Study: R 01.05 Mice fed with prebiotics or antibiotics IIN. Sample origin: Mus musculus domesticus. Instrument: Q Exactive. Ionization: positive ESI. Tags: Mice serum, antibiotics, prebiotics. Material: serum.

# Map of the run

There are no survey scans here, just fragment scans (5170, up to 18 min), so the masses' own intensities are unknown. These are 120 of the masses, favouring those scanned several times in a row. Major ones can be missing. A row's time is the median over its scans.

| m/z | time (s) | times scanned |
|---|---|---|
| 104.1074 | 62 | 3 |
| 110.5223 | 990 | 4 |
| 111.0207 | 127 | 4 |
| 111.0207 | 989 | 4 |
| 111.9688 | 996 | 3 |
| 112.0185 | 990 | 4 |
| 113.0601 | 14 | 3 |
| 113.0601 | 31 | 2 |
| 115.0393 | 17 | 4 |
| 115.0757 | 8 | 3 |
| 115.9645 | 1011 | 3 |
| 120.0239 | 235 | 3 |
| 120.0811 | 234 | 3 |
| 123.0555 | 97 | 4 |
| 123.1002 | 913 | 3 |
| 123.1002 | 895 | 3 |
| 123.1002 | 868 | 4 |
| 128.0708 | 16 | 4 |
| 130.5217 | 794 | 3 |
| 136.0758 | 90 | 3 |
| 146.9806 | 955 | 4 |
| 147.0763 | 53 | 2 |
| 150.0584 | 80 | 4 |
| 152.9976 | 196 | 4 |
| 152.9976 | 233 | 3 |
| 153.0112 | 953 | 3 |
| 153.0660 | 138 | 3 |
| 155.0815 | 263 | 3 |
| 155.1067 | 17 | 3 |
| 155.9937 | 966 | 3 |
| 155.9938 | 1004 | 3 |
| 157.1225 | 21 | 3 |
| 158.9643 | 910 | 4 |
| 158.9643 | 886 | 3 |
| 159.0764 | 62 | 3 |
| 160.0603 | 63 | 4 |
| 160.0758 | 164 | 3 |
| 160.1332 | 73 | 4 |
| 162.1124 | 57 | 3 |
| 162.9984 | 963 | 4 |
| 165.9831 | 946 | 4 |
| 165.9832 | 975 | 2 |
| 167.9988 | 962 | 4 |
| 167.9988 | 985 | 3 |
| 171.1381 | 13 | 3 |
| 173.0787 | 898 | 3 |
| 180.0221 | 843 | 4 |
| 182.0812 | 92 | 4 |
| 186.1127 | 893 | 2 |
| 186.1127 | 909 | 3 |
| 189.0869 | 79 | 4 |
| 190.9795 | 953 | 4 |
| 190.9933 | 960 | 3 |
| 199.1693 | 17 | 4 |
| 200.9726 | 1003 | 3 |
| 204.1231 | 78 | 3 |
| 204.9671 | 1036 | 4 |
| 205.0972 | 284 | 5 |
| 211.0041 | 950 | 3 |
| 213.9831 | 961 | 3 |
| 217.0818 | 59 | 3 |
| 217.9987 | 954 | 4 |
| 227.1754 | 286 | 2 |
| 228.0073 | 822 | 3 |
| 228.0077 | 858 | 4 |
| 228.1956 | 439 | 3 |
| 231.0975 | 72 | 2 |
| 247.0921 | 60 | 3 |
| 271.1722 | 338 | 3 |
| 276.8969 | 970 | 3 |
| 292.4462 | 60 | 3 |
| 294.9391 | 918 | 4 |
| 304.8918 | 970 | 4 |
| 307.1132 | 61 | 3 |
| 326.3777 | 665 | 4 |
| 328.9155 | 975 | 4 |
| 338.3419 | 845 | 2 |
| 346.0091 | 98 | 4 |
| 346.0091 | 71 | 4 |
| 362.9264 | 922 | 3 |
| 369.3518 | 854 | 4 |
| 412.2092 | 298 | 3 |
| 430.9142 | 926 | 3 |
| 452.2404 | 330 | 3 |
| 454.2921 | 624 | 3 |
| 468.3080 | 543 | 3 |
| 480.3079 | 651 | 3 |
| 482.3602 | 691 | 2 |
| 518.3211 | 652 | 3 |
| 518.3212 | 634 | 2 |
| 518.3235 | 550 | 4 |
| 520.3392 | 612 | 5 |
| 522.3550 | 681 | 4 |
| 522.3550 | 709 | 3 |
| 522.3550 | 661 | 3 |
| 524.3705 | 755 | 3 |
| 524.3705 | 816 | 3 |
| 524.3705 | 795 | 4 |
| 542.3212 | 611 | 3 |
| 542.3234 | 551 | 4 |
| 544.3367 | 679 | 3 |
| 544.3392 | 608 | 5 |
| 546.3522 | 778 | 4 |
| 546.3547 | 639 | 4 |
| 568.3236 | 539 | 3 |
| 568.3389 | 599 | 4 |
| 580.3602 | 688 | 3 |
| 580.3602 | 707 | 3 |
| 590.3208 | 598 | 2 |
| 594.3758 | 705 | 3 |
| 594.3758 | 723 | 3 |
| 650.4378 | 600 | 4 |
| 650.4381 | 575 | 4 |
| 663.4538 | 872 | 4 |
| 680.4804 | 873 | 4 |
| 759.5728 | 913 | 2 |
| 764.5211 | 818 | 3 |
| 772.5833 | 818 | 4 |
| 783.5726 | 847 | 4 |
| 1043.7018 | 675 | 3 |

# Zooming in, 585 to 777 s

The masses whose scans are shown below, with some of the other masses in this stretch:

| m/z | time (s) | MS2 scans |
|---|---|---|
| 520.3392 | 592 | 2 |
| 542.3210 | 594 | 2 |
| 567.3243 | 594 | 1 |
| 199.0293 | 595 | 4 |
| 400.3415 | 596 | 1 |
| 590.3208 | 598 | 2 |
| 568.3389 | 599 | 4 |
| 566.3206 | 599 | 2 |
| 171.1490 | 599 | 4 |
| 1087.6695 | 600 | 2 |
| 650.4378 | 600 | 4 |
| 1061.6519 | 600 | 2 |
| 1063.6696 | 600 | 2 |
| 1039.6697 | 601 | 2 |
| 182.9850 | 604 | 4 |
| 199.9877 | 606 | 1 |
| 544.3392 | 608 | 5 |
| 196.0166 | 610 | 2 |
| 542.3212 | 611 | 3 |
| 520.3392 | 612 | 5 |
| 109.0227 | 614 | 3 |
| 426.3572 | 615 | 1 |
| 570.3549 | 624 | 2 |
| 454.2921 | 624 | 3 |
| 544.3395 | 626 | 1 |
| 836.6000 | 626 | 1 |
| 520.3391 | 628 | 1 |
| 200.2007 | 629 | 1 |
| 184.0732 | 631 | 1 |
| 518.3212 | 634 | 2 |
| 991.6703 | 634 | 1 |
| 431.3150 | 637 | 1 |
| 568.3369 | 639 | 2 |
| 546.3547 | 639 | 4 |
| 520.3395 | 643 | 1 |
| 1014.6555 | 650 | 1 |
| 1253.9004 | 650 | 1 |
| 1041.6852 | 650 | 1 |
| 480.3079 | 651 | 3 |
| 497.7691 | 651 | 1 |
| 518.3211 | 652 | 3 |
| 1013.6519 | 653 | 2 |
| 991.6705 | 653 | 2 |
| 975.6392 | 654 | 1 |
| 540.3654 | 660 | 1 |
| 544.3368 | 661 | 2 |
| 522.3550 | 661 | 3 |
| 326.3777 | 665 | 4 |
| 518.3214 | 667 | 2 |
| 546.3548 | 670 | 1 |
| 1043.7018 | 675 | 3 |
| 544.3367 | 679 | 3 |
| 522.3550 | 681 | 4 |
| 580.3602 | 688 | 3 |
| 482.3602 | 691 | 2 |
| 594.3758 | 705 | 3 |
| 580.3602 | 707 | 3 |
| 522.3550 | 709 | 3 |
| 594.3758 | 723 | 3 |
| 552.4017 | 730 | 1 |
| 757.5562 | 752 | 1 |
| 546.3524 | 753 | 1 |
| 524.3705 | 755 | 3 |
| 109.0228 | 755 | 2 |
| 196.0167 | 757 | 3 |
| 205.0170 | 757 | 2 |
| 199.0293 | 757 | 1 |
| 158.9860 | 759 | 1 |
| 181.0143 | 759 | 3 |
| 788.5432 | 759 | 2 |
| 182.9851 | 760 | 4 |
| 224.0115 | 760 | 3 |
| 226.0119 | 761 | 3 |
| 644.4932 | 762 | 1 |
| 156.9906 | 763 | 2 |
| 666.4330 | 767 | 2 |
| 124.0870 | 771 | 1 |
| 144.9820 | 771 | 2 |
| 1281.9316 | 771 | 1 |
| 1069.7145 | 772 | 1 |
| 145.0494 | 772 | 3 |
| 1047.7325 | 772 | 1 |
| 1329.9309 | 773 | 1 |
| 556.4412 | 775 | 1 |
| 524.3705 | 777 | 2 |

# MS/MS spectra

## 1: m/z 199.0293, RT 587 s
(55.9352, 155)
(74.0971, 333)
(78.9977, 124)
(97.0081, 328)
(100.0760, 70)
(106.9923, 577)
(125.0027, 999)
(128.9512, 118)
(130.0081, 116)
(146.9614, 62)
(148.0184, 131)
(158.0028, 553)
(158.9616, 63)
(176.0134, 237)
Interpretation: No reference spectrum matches. No confident formula.

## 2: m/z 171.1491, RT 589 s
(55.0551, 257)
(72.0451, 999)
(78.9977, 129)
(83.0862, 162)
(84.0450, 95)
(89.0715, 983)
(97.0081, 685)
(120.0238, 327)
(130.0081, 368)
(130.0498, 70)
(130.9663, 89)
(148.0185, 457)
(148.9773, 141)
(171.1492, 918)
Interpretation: Likely formula C9H18N2O ([M+H]+, ion C9H19N2O+). (p = 0.79).
Assigned peaks: 171.1492: C9H19N2O+ precursor; 89.0715: C3H9N2O+ (C6H10 lost); 84.0450: C4H6NO+ (C5H13N lost); 83.0862: C6H11+ (C3H8N2O lost); 72.0451: C3H6NO+ (C6H13N lost); 55.0551: C4H7+
Candidates for C9H18N2O [M+H]+, with the chance of each: 3-Cyclohexyl-1,1-dimethylurea, CN(C)C(=O)NC1CCCCC1 (0.43); not listed (0.57)

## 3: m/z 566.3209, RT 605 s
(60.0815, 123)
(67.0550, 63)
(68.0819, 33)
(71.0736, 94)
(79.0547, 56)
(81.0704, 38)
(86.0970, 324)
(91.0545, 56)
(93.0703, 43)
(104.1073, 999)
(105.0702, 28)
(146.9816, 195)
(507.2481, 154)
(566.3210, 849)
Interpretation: Tentatively the lipid LPC 20:4 (C28H50NO7P, [M+Na]+). (p = 0.55).
Assigned peaks: 566.3210: C28H50NNaO7P+ precursor; 507.2481: C25H41NaO7P+ (C3H9N lost); 146.9816: C2H5NaO4P+; 104.1073: C5H14NO+; 93.0703: C7H9+; 91.0545: C7H7+; 86.0970: C5H12N+; 79.0547: C6H7+; 67.0550: C5H7+; 60.0815: C3H10N+

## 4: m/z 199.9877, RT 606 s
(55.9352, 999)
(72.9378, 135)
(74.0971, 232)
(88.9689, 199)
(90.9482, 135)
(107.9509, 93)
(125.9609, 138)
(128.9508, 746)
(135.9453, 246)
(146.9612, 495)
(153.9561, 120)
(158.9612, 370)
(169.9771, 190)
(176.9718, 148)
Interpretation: Likely inorganic or metal-containing ion. (p = 0.80)

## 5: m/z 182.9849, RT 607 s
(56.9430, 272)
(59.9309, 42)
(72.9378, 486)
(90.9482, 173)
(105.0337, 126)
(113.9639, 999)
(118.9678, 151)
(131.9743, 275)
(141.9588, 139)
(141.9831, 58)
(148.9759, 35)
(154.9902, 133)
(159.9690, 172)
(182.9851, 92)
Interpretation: Likely inorganic or metal-containing ion. (p = 0.80)

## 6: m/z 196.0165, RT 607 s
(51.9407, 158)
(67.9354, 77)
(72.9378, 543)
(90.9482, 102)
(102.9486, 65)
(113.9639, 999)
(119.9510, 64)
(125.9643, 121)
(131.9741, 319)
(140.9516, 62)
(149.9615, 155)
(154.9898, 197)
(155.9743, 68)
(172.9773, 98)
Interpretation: Likely inorganic or metal-containing ion. (p = 0.80)

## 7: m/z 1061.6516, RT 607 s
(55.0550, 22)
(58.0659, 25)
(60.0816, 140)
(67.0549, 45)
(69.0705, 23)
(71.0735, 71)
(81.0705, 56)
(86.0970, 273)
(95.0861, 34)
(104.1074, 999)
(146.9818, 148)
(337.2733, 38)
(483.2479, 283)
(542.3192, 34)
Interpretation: Ion formula probably C52H100N2NaO14P2+. (p = 0.62).
Assigned peaks: 146.9818: C2H5NaO4P+; 104.1074: C5H14NO+; 86.0970: C5H12N+; 81.0705: C6H9+; 67.0549: C5H7+; 60.0816: C3H10N+

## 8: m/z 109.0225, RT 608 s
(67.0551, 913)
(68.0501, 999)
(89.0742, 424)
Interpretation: Likely inorganic or metal-containing ion. A better scan would help confirm this. (p = 0.62)

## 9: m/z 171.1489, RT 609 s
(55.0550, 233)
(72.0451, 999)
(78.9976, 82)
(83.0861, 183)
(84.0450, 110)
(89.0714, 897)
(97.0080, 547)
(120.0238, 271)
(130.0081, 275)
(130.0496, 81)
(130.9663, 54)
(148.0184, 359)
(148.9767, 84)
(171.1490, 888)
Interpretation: Likely formula C9H18N2O ([M+H]+, ion C9H19N2O+). (p = 0.79).
Assigned peaks: 171.1490: C9H19N2O+ precursor; 89.0714: C3H9N2O+ (C6H10 lost); 84.0450: C4H6NO+ (C5H13N lost); 83.0861: C6H11+ (C3H8N2O lost); 72.0451: C3H6NO+ (C6H13N lost); 55.0550: C4H7+
Candidates for C9H18N2O [M+H]+, with the chance of each: 3-Cyclohexyl-1,1-dimethylurea, CN(C)C(=O)NC1CCCCC1 (0.43); not listed (0.57)

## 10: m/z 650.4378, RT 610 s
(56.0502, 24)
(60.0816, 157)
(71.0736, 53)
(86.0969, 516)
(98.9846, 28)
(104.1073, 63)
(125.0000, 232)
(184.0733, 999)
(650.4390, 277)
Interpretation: Likely the lipid PC 25:1;O (C33H65NO9P, [M]+). (p = 0.70).
Assigned peaks: 650.4390: C33H65NO9P+ precursor; 184.0733: C5H15NO4P+; 125.0000: C2H6O4P+; 104.1073: C5H14NO+; 86.0969: C5H12N+; 60.0816: C3H10N+

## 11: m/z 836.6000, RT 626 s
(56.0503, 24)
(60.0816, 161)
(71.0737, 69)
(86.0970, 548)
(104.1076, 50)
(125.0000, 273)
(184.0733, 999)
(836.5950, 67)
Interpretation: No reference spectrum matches. No confident formula.

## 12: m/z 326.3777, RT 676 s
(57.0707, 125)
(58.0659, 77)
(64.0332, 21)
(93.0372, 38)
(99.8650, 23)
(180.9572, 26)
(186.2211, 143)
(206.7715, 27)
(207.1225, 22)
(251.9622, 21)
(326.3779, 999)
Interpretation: The ion is C22H48N+. A better scan would help confirm this.

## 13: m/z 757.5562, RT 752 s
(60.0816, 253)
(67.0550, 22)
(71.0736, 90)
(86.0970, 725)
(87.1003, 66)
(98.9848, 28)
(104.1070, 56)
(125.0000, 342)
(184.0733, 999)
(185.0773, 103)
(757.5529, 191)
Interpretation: [M+H]+ of PC 34:3, C42H78NO8P. The selected precursor is its M+1 isotope peak. (p = 0.92)

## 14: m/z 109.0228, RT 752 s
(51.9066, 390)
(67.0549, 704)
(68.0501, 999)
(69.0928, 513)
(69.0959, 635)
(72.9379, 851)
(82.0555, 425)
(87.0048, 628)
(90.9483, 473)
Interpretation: Likely inorganic or metal-containing ion. A better scan would help confirm this. (p = 0.78)

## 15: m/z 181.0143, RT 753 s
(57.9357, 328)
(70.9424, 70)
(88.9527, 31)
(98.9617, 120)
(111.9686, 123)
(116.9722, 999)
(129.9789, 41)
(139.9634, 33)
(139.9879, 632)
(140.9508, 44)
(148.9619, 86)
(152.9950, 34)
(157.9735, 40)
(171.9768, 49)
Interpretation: Likely inorganic or metal-containing ion. (p = 0.80)

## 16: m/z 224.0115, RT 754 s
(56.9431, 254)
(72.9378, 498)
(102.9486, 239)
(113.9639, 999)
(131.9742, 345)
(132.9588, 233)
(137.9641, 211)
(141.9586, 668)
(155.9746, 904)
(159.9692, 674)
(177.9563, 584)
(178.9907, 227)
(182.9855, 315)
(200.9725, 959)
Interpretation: Likely inorganic or metal-containing ion. (p = 0.80)

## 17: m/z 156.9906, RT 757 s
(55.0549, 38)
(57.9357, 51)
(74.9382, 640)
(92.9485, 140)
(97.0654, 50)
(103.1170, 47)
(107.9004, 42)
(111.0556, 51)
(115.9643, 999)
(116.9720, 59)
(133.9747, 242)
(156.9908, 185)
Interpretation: Likely inorganic or metal-containing ion. (p = 0.80)

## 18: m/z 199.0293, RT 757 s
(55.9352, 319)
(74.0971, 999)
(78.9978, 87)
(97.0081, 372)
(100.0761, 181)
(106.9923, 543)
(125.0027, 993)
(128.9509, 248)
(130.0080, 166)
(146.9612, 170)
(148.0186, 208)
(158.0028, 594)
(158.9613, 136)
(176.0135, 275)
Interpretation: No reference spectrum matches. No confident formula.

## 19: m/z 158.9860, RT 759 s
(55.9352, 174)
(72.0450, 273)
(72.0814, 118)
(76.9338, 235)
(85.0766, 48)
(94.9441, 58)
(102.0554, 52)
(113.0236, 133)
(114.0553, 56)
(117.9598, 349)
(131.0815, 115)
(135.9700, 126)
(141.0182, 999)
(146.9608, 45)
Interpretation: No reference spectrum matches. No confident formula.

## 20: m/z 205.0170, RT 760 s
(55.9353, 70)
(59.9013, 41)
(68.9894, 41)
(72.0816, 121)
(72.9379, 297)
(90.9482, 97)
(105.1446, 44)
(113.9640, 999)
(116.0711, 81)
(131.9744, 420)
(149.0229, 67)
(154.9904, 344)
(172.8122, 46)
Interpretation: Likely inorganic or metal-containing ion. (p = 0.80)

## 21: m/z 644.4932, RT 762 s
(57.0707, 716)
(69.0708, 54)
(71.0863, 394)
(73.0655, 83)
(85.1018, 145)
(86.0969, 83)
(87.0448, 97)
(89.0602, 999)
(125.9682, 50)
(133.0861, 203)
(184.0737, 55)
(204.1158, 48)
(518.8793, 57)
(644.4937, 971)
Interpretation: Tentatively CCCCCCCCCCCCOCCOCCOCCOCCOCCOCCOCCOCCOCCOCCO or a related isomer (C32H66O11, [M+NH4]+). (p = 0.52). Likely class: Organooxygen compounds.
Assigned peaks: 644.4937: C32H70NO11+ precursor; 133.0861: C6H13O3+; 89.0602: C4H9O2+; 87.0448: C4H7O2+; 85.1018: C6H13+; 73.0655: C4H9O+; 71.0863: C5H11+; 69.0708: C5H9+; 57.0707: C4H9+

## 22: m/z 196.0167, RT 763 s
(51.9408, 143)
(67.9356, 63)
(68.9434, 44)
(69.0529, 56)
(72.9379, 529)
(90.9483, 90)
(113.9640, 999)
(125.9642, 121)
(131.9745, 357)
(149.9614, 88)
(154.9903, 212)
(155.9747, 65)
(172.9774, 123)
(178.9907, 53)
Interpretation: Likely inorganic or metal-containing ion. (p = 0.80)

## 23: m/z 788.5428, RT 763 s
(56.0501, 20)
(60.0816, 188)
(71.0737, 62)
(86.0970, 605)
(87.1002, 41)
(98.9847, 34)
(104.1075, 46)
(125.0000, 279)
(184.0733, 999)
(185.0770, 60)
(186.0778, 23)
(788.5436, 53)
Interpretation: Likely the lipid PS 36:2 (C42H78NO10P, [M+H]+). (p = 0.84).
Assigned peaks: 788.5436: C42H79NO10P+ precursor; 184.0733: C5H15NO4P+; 125.0000: C2H6O4P+; 104.1075: C5H14NO+; 86.0970: C5H12N+; 60.0816: C3H10N+

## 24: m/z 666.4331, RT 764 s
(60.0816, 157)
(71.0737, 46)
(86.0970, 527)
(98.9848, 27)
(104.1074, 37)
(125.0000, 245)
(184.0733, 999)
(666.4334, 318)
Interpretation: Tentatively the lipid PC 25:1;O2 (C33H64NO10P, [M+H]+). (p = 0.70).
Assigned peaks: 666.4334: C33H65NO10P+ precursor; 184.0733: C5H15NO4P+; 125.0000: C2H6O4P+; 86.0970: C5H12N+; 60.0816: C3H10N+

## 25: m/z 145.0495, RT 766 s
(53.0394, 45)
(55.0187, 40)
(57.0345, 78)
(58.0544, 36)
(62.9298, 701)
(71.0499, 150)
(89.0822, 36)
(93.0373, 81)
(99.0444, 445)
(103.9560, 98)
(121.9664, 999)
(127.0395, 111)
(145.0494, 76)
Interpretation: The ion is C6H9O4+. Some main peaks are unassigned, so the spectrum may be mixed.

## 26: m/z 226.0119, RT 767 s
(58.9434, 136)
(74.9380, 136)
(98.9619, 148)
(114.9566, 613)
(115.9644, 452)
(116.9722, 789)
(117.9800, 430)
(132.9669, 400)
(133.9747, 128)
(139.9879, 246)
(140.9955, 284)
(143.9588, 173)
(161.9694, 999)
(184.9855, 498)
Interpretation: Likely inorganic or metal-containing ion. (p = 0.80)

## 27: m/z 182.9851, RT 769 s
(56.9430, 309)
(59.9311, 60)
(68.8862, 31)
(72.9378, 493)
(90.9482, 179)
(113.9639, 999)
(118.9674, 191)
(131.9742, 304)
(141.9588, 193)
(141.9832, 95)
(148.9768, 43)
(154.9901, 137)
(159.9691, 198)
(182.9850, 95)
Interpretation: Likely inorganic or metal-containing ion. (p = 0.80)

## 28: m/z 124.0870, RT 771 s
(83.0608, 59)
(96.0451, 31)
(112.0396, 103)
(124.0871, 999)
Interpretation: Ion formula probably C6H10N3+. A better scan would help confirm this.

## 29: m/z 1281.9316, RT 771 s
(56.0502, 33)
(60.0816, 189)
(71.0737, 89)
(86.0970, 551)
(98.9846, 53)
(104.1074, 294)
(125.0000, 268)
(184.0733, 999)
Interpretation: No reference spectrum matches. No confident formula.

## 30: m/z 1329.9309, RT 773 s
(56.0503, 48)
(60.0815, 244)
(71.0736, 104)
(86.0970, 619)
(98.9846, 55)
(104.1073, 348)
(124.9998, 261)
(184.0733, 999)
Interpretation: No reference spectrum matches. No confident formula.

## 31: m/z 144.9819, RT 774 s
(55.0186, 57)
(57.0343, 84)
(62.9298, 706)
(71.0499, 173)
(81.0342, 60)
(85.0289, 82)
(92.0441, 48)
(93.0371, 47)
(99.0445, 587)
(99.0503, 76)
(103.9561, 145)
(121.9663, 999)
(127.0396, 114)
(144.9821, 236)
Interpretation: Likely inorganic or metal-containing ion. A better scan would help confirm this. (p = 0.78)

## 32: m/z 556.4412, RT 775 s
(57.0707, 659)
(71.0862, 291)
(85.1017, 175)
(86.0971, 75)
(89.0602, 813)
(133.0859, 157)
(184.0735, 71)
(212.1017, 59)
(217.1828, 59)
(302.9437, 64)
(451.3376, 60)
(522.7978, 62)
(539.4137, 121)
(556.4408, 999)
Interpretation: Likely Octaethylene glycol monododecyl ether, CCCCCCCCCCCCOCCOCCOCCOCCOCCOCCOCCOCCO or a close isomer (C28H58O9, [M+NH4]+). (p = 0.72).
Assigned peaks: 556.4408: C28H62NO9+ precursor; 133.0859: C6H13O3+; 89.0602: C4H9O2+; 85.1017: C6H13+; 71.0862: C5H11+; 57.0707: C4H9+

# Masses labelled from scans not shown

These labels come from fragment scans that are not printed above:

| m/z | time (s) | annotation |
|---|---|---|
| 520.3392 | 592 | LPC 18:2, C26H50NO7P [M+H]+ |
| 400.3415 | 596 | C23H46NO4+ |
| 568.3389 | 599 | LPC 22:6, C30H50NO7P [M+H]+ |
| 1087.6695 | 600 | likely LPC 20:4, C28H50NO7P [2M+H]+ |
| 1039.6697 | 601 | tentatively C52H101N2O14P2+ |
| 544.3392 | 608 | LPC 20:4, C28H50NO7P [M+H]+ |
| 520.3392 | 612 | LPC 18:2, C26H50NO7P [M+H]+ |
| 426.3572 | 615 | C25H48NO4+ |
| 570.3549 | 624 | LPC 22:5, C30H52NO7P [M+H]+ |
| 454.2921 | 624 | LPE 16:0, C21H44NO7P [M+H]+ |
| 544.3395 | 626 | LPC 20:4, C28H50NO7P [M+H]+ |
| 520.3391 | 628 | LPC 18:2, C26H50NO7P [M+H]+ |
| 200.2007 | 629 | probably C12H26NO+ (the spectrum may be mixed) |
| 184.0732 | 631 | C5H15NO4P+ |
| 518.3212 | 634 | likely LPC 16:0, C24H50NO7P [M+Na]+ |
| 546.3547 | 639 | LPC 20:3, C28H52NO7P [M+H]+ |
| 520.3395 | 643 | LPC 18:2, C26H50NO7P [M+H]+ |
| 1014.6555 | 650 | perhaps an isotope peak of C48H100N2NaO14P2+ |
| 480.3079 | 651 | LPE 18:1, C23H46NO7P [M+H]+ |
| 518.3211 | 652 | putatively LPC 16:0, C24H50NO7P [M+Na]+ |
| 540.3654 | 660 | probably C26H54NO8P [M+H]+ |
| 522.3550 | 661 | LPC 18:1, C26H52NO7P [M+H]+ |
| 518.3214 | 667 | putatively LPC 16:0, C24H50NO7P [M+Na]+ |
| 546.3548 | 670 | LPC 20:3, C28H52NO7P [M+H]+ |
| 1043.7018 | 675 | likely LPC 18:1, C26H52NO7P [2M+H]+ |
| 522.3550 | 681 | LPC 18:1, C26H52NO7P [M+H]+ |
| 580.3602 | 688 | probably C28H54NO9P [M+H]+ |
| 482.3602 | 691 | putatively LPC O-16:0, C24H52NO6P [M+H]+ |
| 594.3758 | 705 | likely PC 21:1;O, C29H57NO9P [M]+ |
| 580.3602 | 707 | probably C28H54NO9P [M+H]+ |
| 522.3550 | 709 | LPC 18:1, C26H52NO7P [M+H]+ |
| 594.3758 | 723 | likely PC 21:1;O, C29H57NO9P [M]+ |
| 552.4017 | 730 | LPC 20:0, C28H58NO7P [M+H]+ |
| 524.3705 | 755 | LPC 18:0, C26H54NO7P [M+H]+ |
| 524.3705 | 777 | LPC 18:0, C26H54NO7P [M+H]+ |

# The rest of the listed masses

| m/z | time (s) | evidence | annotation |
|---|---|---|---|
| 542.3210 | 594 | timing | probably [M+Na]+ of the molecule that gives 520.3392 (LPC 18:2) |
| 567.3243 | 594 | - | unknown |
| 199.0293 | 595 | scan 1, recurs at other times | unknown (perhaps background, or a peak's tail) |
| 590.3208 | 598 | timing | probably [M+Na]+ of the molecule that gives 568.3389 (LPC 22:6) |
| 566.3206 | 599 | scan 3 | tentatively LPC 20:4, C28H50NO7P [M+Na]+ |
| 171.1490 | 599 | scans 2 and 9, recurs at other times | probably C9H18N2O [M+H]+ (perhaps background, or a peak's tail) |
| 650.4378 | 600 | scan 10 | likely PC 25:1;O, C33H65NO9P [M]+ |
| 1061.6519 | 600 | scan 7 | tentatively C52H100N2NaO14P2+ |
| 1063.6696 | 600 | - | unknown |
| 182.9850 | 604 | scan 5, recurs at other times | probably an inorganic or metal-containing ion (perhaps background, or a peak's tail) |
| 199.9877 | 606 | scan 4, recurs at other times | probably an inorganic or metal-containing ion (perhaps background, or a peak's tail) |
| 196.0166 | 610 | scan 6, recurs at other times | probably an inorganic or metal-containing ion (perhaps background, or a peak's tail) |
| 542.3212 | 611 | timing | probably [M+Na]+ of the molecule that gives 520.3392 (LPC 18:2) |
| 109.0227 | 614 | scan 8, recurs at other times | probably an inorganic or metal-containing ion (perhaps background, or a peak's tail) |
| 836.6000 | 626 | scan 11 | unknown |
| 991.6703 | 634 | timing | probably [2M+H]+ of the molecule that gives 518.3212 (likely LPC 16:0) |
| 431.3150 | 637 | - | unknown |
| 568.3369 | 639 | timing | probably [M+Na]+ of the molecule that gives 546.3547 (LPC 20:3) |
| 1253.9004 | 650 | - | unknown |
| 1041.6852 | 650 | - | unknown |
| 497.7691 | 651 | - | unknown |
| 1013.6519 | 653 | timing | probably [2M+Na]+ of the molecule that gives 518.3211 (putatively LPC 16:0) |
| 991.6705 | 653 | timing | probably [2M+H]+ of the molecule that gives 518.3211 (putatively LPC 16:0) |
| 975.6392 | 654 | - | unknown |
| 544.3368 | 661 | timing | probably [M+Na]+ of the molecule that gives 522.3550 (LPC 18:1) |
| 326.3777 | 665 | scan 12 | probably C22H48N+ |
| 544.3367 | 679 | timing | probably [M+Na]+ of the molecule that gives 522.3550 (LPC 18:1) |
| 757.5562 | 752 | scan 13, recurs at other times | perhaps an isotope peak of C42H79NO8P+ (perhaps background, or a peak's tail) |
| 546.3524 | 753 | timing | probably [M+Na]+ of the molecule that gives 524.3705 (LPC 18:0) |
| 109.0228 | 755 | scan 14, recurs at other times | probably an inorganic or metal-containing ion (perhaps background, or a peak's tail) |
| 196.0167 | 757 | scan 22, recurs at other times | probably an inorganic or metal-containing ion (perhaps background, or a peak's tail) |
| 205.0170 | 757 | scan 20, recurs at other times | probably an inorganic or metal-containing ion (perhaps background, or a peak's tail) |
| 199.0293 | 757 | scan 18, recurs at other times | unknown (perhaps background, or a peak's tail) |
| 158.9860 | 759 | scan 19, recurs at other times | unknown (perhaps background, or a peak's tail) |
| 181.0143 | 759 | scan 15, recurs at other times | probably an inorganic or metal-containing ion (perhaps background, or a peak's tail) |
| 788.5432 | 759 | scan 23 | likely PS 36:2, C42H78NO10P [M+H]+ |
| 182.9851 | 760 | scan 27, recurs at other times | probably an inorganic or metal-containing ion (perhaps background, or a peak's tail) |
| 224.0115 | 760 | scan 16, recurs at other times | probably an inorganic or metal-containing ion (perhaps background, or a peak's tail) |
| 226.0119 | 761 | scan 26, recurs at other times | probably an inorganic or metal-containing ion (perhaps background, or a peak's tail) |
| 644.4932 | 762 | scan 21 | tentatively CCCCCCCCCCCCOCCOCCOCCOCCOCCOCCOCCOCCOCCOCCO or an isomer, C32H66O11 [M+NH4]+, usually a lab contaminant |
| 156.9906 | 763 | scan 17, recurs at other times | probably an inorganic or metal-containing ion (perhaps background, or a peak's tail) |
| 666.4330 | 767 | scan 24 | tentatively PC 25:1;O2, C33H64NO10P [M+H]+ |
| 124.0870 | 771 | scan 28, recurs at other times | tentatively C6H10N3+ (perhaps background, or a peak's tail) |
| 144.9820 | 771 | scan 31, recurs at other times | probably an inorganic or metal-containing ion (perhaps background, or a peak's tail) |
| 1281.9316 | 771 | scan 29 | unknown |
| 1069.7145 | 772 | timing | probably [2M+Na]+ of the molecule that gives 524.3705 (LPC 18:0) |
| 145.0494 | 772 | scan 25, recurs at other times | probably C6H9O4+ (the spectrum may be mixed) (perhaps background, or a peak's tail) |
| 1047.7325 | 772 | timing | probably [2M+H]+ of the molecule that gives 524.3705 (LPC 18:0) |
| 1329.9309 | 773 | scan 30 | unknown |
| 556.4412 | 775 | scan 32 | likely Octaethylene glycol monododecyl ether or an isomer, C28H58O9 [M+NH4]+, usually a lab contaminant |

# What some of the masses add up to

- At 592 s, 2 masses probably come from one molecule, LPC 18:2 (C26H50NO7P): 520.3392 [M+H]+ and 542.3210 [M+Na]+.
- At 599 s, 2 masses probably come from one molecule, LPC 22:6 (C30H50NO7P): 568.3389 [M+H]+ and 590.3208 [M+Na]+.
- At 612 s, 2 masses probably come from one molecule, LPC 18:2 (C26H50NO7P): 520.3392 [M+H]+ and 542.3212 [M+Na]+.
- At 634 s, 2 masses probably come from one molecule, likely LPC 16:0 (C24H50NO7P): 518.3212 [M+Na]+ and 991.6703 [2M+H]+.
- At 639 s, 2 masses probably come from one molecule, LPC 20:3 (C28H52NO7P): 546.3547 [M+H]+ and 568.3369 [M+Na]+.
- At 652 s, 3 masses probably come from one molecule, putatively LPC 16:0 (C24H50NO7P): 518.3211 [M+Na]+, 991.6705 [2M+H]+ and 1013.6519 [2M+Na]+.
- At 661 s, 2 masses probably come from one molecule, LPC 18:1 (C26H52NO7P): 522.3550 [M+H]+ and 544.3368 [M+Na]+.
- At 681 s, 2 masses probably come from one molecule, LPC 18:1 (C26H52NO7P): 522.3550 [M+H]+ and 544.3367 [M+Na]+.
- At 755 s, 2 masses probably come from one molecule, LPC 18:0 (C26H54NO7P): 524.3705 [M+H]+ and 546.3524 [M+Na]+.
- At 777 s, 3 masses probably come from one molecule, LPC 18:0 (C26H54NO7P): 524.3705 [M+H]+, 1047.7325 [2M+H]+ and 1069.7145 [2M+Na]+.